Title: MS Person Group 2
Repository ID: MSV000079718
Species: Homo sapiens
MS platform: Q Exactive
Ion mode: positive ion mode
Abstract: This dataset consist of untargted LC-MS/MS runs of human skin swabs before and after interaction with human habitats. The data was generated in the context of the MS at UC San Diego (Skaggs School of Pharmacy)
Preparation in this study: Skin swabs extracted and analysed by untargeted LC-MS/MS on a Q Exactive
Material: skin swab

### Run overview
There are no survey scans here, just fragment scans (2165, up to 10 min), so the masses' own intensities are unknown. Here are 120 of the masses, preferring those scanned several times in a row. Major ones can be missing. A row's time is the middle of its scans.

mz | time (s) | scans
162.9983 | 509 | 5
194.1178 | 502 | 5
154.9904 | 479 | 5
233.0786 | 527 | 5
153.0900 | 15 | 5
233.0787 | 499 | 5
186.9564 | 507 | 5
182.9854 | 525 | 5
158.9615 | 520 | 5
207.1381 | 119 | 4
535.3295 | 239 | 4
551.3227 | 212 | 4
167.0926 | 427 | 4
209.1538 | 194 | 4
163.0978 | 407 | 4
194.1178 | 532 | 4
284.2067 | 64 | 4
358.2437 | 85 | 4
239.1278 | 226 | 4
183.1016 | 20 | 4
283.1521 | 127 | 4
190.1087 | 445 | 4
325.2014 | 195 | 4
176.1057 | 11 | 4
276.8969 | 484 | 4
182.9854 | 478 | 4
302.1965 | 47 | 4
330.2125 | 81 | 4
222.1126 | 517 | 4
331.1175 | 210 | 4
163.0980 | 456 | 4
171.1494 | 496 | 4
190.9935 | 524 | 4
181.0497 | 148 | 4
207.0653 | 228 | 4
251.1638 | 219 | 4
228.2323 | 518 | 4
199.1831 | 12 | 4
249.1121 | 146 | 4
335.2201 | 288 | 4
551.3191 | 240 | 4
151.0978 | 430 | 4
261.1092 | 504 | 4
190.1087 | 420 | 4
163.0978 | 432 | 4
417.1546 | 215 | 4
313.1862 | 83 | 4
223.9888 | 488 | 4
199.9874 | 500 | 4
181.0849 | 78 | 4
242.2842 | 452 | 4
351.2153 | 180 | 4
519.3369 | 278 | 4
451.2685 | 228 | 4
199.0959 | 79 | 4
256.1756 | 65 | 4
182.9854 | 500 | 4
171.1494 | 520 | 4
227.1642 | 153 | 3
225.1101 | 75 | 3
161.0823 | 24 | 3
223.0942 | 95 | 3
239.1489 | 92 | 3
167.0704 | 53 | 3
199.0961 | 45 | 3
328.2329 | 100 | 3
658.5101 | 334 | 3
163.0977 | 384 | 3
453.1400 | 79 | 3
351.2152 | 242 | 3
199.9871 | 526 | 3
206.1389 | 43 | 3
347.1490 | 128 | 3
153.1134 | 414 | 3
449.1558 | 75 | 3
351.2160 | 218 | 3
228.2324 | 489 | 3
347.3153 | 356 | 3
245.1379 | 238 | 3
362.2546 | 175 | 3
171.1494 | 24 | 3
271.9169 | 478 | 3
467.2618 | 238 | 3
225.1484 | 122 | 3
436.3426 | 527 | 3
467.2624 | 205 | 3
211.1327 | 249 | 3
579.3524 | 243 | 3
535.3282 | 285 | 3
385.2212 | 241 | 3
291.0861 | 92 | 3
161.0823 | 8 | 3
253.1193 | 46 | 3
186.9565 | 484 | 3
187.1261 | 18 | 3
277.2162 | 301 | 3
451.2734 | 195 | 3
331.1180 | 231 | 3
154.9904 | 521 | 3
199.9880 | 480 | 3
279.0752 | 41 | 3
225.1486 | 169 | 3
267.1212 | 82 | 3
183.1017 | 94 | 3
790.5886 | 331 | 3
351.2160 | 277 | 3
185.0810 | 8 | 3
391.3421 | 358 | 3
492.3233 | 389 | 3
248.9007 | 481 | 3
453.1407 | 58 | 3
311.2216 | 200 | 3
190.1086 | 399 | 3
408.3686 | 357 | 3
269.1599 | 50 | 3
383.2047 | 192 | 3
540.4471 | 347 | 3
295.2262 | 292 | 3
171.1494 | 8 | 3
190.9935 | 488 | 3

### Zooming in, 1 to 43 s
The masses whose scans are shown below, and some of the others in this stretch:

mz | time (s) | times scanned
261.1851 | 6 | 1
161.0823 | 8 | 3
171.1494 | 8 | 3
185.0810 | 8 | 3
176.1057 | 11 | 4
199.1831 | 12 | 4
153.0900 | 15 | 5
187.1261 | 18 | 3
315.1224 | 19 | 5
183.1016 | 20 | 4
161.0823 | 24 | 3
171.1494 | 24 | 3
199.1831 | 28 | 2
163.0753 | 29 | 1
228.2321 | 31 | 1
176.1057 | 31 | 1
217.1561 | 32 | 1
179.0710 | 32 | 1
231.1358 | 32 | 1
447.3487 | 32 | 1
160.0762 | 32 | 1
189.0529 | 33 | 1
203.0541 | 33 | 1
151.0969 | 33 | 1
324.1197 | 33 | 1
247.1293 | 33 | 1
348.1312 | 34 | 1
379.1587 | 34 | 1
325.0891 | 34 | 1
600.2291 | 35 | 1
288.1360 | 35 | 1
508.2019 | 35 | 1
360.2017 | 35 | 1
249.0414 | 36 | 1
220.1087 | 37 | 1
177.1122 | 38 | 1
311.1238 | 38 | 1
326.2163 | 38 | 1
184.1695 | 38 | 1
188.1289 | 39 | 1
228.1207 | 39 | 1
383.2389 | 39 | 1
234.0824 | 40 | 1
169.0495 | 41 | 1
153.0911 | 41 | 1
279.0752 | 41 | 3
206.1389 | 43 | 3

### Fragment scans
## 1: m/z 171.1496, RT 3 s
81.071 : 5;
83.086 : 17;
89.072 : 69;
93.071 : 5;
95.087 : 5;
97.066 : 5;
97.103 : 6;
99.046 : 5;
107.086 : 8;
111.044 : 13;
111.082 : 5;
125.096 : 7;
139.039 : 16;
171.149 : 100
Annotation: C9H19N2O+; most likely C9H18N2O as [M+H]+. No structure assigned. (p = 0.90).
Ranked candidates for C9H18N2O [M+H]+: 3-Cyclohexyl-1,1-dimethylurea, CN(C)C(=O)NC1CCCCC1 0.25; 1-Cyclohexyl-3-ethylurea, CCNC(=O)NC1CCCCC1 0.05; other 0.70
Peak assignments: m/z 171.149 C9H19N2O+ precursor; m/z 107.086 C8H11+; m/z 89.072 C3H9N2O+ (loss of C6H10); m/z 83.086 C6H11+ (loss of C3H8N2O)

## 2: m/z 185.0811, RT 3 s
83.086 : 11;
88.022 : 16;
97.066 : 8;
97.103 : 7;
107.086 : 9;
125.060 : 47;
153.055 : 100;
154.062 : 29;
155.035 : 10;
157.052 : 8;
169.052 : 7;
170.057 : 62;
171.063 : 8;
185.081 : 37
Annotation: C9H13O4+; most likely C9H12O4 as [M+H]+. No structure assigned. (p = 0.99). Likely class: Phenols.
Peak assignments: m/z 185.081 C9H13O4+ precursor; m/z 170.057 C8H10O4+•; m/z 155.035 C7H7O4+ (loss of C2H6); m/z 154.062 C8H10O3+•; m/z 153.055 C8H9O3+ (loss of CH4O); m/z 125.060 C7H9O2+ (loss of C2H4O2); m/z 107.086 C8H11+ (loss of CH2O4); m/z 83.086 C6H11+

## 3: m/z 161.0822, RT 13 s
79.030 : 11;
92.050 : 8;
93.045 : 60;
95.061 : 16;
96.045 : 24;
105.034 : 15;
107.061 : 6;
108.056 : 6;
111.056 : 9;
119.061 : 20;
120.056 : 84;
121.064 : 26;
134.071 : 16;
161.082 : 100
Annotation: Composition C8H9N4+; not identified further. (p = 0.97).
Peak assignments: m/z 161.082 C8H9N4+ precursor; m/z 134.071 C7H8N3+ (loss of HCN); m/z 121.064 C6H7N3+•; m/z 120.056 C6H6N3+ (loss of C2H3N); m/z 119.061 C7H7N2+ (loss of CH2N2); m/z 108.056 C5H6N3+ (loss of C3H3N); m/z 107.061 C6H7N2+ (loss of C2H2N2); m/z 95.061 C5H7N2+ (loss of C3H2N2); m/z 93.045 C5H5N2+ (loss of C3H4N2); m/z 92.050 C6H6N+ (loss of C2H3N3); m/z 79.030 C4H3N2+ (loss of C4H6N2)

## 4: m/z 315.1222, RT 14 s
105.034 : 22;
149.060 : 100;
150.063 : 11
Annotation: Likely Diethylene glycol dibenzoate, O=C(OCCOCCOC(=O)c1ccccc1)c1ccccc1 or a close isomer (C18H18O5, [M+H]+). (p = 0.89).
Ranked candidates for C18H18O5 [M+H]+: Diethylene glycol dibenzoate, O=C(OCCOCCOC(=O)c1ccccc1)c1ccccc1 0.42; other 0.58
Peak assignments: m/z 149.060 C9H9O2+; m/z 105.034 C7H5O+

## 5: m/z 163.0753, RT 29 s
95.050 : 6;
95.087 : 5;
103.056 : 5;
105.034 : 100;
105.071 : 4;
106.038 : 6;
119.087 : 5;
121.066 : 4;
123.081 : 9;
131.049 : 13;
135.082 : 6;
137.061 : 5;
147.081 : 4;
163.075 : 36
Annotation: C10H11O2+; most likely C10H10O2 as [M+H]+. No structure assigned. This scan alone may not settle the call. (p = 0.91).
Ranked candidates for C10H10O2 [M+H]+: Benzoylacetone, CC(=O)CC(=O)c1ccccc1 0.42; Allyl benzoate, C=CCOC(=O)c1ccccc1 0.16; 3-(4-methylpent-3-en-1-ynyl)-2H-furan-5-one, CC(C)=CC#CC1=CC(=O)OC1 0.04; other 0.38
Peak assignments: m/z 163.075 C10H11O2+ precursor; m/z 131.049 C9H7O+ (loss of CH4O); m/z 105.034 C7H5O+ (loss of C3H6O)

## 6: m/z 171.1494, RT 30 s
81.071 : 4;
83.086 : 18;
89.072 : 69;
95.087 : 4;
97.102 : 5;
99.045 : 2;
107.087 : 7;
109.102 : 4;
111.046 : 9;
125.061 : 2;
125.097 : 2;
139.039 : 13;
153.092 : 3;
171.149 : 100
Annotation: C9H19N2O+; most likely C9H18N2O as [M+H]+. No structure assigned. (p = 0.91).
Ranked candidates for C9H18N2O [M+H]+: 3-Cyclohexyl-1,1-dimethylurea, CN(C)C(=O)NC1CCCCC1 0.25; 1-Cyclohexyl-3-ethylurea, CCNC(=O)NC1CCCCC1 0.05; other 0.70
Peak assignments: m/z 171.149 C9H19N2O+ precursor; m/z 109.102 C8H13+ (loss of CH6N2O); m/z 89.072 C3H9N2O+ (loss of C6H10); m/z 83.086 C6H11+ (loss of C3H8N2O); m/z 81.071 C6H9+ (loss of C3H10N2O)

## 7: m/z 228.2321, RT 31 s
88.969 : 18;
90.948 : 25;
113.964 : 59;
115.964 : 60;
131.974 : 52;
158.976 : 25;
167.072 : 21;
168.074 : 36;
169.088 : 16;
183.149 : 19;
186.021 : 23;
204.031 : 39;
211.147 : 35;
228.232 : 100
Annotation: Best ion formula, uncertain: C14H30NO+. This scan alone may not settle the call. Some main peaks are unassigned, so the spectrum may be mixed.

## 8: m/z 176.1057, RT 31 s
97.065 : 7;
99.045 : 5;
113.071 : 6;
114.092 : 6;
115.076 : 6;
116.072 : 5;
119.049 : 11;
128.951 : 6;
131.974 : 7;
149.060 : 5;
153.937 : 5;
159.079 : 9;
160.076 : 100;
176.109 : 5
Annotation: Composition C11H14NO+; not identified further. (p = 0.92).
Peak assignments: m/z 176.109 C11H14NO+ precursor; m/z 160.076 C10H10NO+ (loss of CH4); m/z 119.049 C8H7O+ (loss of C3H7N); m/z 97.065 C6H9O+ (loss of C5H5N)

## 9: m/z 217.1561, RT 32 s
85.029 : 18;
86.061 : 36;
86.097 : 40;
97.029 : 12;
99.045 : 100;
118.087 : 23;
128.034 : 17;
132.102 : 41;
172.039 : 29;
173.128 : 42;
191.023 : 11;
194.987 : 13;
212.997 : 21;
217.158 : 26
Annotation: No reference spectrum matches. No formula scored well. Small ions: 132.102 C6H14NO2+, 118.087 C5H12NO2+, 99.045 C5H7O2+, 86.097 C5H12N+, 86.061 C4H8NO+, 85.029 C4H5O2+. Commonly read as 86.097 (leucine or isoleucine immonium), though other structures fit.

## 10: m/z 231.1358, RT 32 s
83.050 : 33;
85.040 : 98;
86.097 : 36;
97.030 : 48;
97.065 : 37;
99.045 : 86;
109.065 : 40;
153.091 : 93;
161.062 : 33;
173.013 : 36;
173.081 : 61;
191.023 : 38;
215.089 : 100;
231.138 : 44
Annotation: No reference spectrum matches. No formula scored well. Small ions: 109.065 C7H9O+, 99.045 C5H7O2+, 97.065 C6H9O+, 86.097 C5H12N+, 85.040 C3H5N2O+, 83.050 C5H7O+. Commonly read as 86.097 (leucine or isoleucine immonium), though other structures fit.

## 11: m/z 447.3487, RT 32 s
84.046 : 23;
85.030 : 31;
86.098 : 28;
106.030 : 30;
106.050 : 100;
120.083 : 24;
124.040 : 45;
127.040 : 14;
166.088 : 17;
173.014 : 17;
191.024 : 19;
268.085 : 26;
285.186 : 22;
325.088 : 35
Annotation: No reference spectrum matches. No formula scored well. Small ions: 127.040 C6H7O3+, 124.040 C6H6NO2+, 106.050 C3H8NO3+.

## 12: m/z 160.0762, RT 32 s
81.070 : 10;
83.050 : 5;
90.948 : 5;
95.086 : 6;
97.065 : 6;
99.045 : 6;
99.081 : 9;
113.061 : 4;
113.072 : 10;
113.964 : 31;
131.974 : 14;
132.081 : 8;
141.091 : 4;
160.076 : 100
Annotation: Best ion formula, uncertain: C10H10NO+. Possibly formed in the source.

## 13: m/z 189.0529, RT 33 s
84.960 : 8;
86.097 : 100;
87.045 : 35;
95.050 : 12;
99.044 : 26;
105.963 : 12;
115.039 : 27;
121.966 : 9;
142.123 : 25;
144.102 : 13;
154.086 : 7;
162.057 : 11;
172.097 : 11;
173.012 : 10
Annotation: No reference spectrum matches. No formula scored well. Small ions: 115.039 C5H7O3+, 99.044 C5H7O2+, 95.050 C6H7O+, 87.045 C4H7O2+.

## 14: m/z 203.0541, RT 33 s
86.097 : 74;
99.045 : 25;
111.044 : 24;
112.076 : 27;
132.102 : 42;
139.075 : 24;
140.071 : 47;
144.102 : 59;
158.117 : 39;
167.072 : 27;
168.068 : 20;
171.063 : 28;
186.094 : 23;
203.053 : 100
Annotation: Best ion formula, uncertain: C7H8N4NaO2+. Another ion of the same compound would help confirm this. Some main peaks are unassigned, so the spectrum may be mixed.

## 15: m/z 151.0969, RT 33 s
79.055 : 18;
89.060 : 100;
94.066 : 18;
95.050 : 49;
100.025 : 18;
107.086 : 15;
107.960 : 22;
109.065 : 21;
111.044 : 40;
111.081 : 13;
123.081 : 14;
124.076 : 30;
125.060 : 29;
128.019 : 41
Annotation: C6H15O4+; most likely C6H14O4 as [M+H]+. No structure assigned. Some main peaks are unassigned, so the spectrum may be mixed.

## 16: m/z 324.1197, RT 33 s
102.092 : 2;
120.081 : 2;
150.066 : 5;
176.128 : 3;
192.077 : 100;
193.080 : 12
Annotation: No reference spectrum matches. Ranked ion formulas (unconfirmed): C14H18N3O6+, score 0.44. Neutral losses: C5H8O4 to 192.077.

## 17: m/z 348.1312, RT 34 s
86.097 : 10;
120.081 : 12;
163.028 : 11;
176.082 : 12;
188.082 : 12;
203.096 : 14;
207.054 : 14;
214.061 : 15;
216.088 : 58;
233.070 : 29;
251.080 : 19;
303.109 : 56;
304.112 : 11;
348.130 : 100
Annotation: [M+H]+ of C15H17N5O5, probably Kinetin Riboside, OCC1OC(n2cnc3c(NCc4ccco4)ncnc32)C(O)C1O. (p = 0.84).
Ranked candidates for C15H17N5O5 [M+H]+: Kinetin Riboside, OCC1OC(n2cnc3c(NCc4ccco4)ncnc32)C(O)C1O 0.84; other 0.16
Peak assignments: m/z 348.130 C15H18N5O5+ precursor; m/z 303.109 C14H15N4O4+ (loss of CH3NO); m/z 216.088 C10H10N5O+; m/z 214.061 C11H8N3O2+; m/z 207.054 C10H9NO4+•; m/z 188.082 C10H10N3O+; m/z 176.082 C9H10N3O+; m/z 120.081 C8H10N+; m/z 86.097 C5H12N+

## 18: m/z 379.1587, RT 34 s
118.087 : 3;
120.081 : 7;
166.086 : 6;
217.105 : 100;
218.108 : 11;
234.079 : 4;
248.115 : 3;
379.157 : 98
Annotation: C14H28NaO10+; most likely C14H28O10 as [M+Na]+. No structure assigned. (p = 0.88).
Ranked candidates for C14H28O10 [M+Na]+: OCCOCCOCCOCCOC1OC(CO)C(O)C(O)C1O 0.48; other 0.52
Peak assignments: m/z 379.157 C14H28NaO10+ precursor; m/z 217.105 C8H18NaO5+

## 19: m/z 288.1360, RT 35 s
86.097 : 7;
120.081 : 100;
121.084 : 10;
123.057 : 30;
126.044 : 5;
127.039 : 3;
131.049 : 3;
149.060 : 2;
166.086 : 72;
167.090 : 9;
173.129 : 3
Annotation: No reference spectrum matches. No formula scored well. Small ions: 120.081 C8H10N+, 86.097 C5H12N+. Commonly read as 120.081 (phenylalanine immonium), though other structures fit.

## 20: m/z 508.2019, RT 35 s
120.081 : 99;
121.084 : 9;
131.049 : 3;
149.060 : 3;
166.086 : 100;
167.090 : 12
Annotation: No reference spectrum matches. No formula scored well. Small ions: 120.081 C8H10N+. Commonly read as 120.081 (phenylalanine immonium), though other structures fit.

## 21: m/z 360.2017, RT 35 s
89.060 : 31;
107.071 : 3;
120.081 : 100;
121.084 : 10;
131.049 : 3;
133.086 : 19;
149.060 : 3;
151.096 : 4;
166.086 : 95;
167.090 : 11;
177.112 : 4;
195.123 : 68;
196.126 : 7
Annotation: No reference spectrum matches. Ranked ion formulas (unconfirmed): C17H30NO7+, score 0.88. Assuming C17H30NO7+: peaks explained: 195.123 C8H19O5+, 177.112 C8H17O4+, 166.086 C9H12NO2+, 133.086 C6H13O3+, 89.060 C4H9O2+.

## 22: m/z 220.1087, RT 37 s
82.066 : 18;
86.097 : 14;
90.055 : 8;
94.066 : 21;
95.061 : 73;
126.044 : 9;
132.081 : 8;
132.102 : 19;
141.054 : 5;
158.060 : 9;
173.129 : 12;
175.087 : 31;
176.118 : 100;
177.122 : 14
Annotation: C11H14N3O2+; most likely C11H13N3O2 as [M+H]+. No structure assigned. (p = 0.78).
Peak assignments: m/z 176.118 C10H14N3+ (loss of CO2); m/z 175.087 C10H11N2O+ (loss of CH3NO); m/z 158.060 C10H8NO+ (loss of CH6N2O); m/z 132.081 C9H10N+ (loss of C2H4N2O2); m/z 95.061 C5H7N2+; m/z 94.066 C6H8N+; m/z 90.055 C3H8NO2+; m/z 82.066 C5H8N+

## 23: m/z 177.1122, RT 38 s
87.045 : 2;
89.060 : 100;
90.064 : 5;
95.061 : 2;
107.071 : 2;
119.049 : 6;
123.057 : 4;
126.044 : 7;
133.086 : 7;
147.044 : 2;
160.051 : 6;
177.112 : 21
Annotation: Composition C8H17O4+; not identified further. (p = 1.00).
Peak assignments: m/z 177.112 C8H17O4+ precursor; m/z 133.086 C6H13O3+ (loss of C2H4O); m/z 89.060 C4H9O2+ (loss of C4H8O2)

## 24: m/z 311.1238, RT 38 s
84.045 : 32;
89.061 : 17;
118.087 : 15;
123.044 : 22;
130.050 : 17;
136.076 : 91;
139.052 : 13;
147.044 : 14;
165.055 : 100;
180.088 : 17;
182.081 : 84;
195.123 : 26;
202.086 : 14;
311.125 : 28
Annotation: Formula C14H18N2O6, ion [M+H]+. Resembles Glutamyltyrosine (NC(CCC(O)=NC(Cc1ccc(O)cc1)C(=O)O)C(=O)O) but not peak for peak; possibly an isomer. Class: Organic acids and derivatives / Carboxylic acids and derivatives.
Peak assignments: m/z 311.125 C14H19N2O6+ precursor; m/z 202.086 C12H12NO2+; m/z 182.081 C9H12NO3+; m/z 165.055 C9H9O3+; m/z 147.044 C9H7O2+; m/z 136.076 C8H10NO+; m/z 130.050 C5H8NO3+; m/z 123.044 C7H7O2+; m/z 84.045 C4H6NO+

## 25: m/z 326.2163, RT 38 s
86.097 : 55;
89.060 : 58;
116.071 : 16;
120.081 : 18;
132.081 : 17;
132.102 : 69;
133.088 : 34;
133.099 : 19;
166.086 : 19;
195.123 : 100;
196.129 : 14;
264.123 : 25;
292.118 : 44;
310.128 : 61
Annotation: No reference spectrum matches. No formula scored well. Small ions: 132.102 C6H14NO2+, 120.081 C8H10N+, 116.071 C5H10NO2+, 89.060 C4H9O2+, 86.097 C5H12N+. Commonly read as 120.081 (phenylalanine immonium), 89.060 (polyethylene glycol unit), though other structures fit.

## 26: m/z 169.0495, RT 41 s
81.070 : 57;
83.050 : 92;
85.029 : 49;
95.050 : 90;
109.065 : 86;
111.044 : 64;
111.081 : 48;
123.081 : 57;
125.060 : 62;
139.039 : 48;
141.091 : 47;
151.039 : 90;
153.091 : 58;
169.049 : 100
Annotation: Composition C8H9O4+; not identified further. (p = 1.00).
Peak assignments: m/z 169.049 C8H9O4+ precursor; m/z 151.039 C8H7O3+ (loss of H2O); m/z 139.039 C7H7O3+ (loss of CH2O); m/z 125.060 C7H9O2+ (loss of CO2); m/z 111.044 C6H7O2+ (loss of C2H2O2); m/z 95.050 C6H7O+ (loss of C2H2O3); m/z 85.029 C4H5O2+ (loss of C4H4O2); m/z 83.050 C5H7O+ (loss of C3H2O3); m/z 81.070 C6H9+ (loss of C2O4)

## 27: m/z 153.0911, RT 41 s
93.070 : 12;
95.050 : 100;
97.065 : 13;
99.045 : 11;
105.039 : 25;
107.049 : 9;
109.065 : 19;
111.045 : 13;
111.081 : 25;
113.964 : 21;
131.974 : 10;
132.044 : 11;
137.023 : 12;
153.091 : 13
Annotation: Composition C9H13O2+; not identified further. (p = 1.00).
Peak assignments: m/z 153.091 C9H13O2+ precursor; m/z 111.081 C7H11O+ (loss of C2H2O); m/z 111.045 C6H7O2+ (loss of C3H6); m/z 109.065 C7H9O+ (loss of C2H4O); m/z 107.049 C7H7O+ (loss of C2H6O); m/z 99.045 C5H7O2+ (loss of C4H6); m/z 97.065 C6H9O+ (loss of C3H4O); m/z 95.050 C6H7O+ (loss of C3H6O); m/z 93.070 C7H9+ (loss of C2H4O2)

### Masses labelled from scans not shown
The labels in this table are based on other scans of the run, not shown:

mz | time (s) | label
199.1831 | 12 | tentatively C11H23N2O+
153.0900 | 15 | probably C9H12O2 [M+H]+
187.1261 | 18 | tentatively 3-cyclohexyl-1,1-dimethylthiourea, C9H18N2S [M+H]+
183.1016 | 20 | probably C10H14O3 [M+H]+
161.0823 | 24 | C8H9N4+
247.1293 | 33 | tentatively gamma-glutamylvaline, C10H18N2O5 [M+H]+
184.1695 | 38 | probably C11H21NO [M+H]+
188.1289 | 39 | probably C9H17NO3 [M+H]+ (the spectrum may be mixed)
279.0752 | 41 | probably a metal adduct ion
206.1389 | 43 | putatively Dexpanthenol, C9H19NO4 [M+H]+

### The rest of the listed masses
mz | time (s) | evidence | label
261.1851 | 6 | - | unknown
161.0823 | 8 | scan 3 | C8H9N4+
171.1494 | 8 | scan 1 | probably C9H18N2O [M+H]+
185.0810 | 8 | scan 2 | probably C9H12O4 [M+H]+
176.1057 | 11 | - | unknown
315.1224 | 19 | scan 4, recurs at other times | likely Diethylene glycol dibenzoate or an isomer, C18H18O5 [M+H]+, usually a lab contaminant (perhaps background, or a peak's tail)
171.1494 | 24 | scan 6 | probably C9H18N2O [M+H]+
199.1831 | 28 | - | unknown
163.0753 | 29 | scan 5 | probably C10H10O2 [M+H]+
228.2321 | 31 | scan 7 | tentatively C14H30NO+ (the spectrum may be mixed)
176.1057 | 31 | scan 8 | C11H14NO+
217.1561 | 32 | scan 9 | unknown
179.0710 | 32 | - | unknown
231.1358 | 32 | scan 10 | unknown
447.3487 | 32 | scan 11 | unknown
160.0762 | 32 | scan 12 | tentatively C10H10NO+
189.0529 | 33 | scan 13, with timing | probably [M+K]+ of the molecule that gives 151.0969 (C6H14O4)
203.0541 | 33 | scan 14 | tentatively C7H8N4NaO2+ (the spectrum may be mixed)
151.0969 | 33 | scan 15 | probably C6H14O4 [M+H]+ (the spectrum may be mixed)
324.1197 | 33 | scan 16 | unknown
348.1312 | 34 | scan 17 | likely Kinetin Riboside, C15H17N5O5 [M+H]+
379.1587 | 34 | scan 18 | probably C14H28O10 [M+Na]+
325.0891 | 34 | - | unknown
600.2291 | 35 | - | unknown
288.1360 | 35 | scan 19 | unknown
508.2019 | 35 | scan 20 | unknown
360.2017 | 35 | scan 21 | unknown
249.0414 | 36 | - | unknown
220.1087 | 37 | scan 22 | probably C11H13N3O2 [M+H]+
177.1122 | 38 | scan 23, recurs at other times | C8H17O4+ (perhaps background, or a peak's tail)
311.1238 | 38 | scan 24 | tentatively Glutamyltyrosine or an isomer, C14H18N2O6 [M+H]+
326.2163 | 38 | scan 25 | unknown
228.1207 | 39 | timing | probably [M+Na]+ of the molecule that gives 206.1389 (putatively Dexpanthenol)
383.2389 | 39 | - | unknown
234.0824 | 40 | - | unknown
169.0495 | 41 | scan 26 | C8H9O4+
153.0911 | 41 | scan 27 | C9H13O2+

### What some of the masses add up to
- At 33 s, 2 masses probably come from one molecule, C6H14O4: 151.0969 [M+H]+ and 189.0529 [M+K]+.
- At 43 s, 2 masses probably come from one molecule, putatively Dexpanthenol (C9H19NO4): 206.1389 [M+H]+ and 228.1207 [M+Na]+.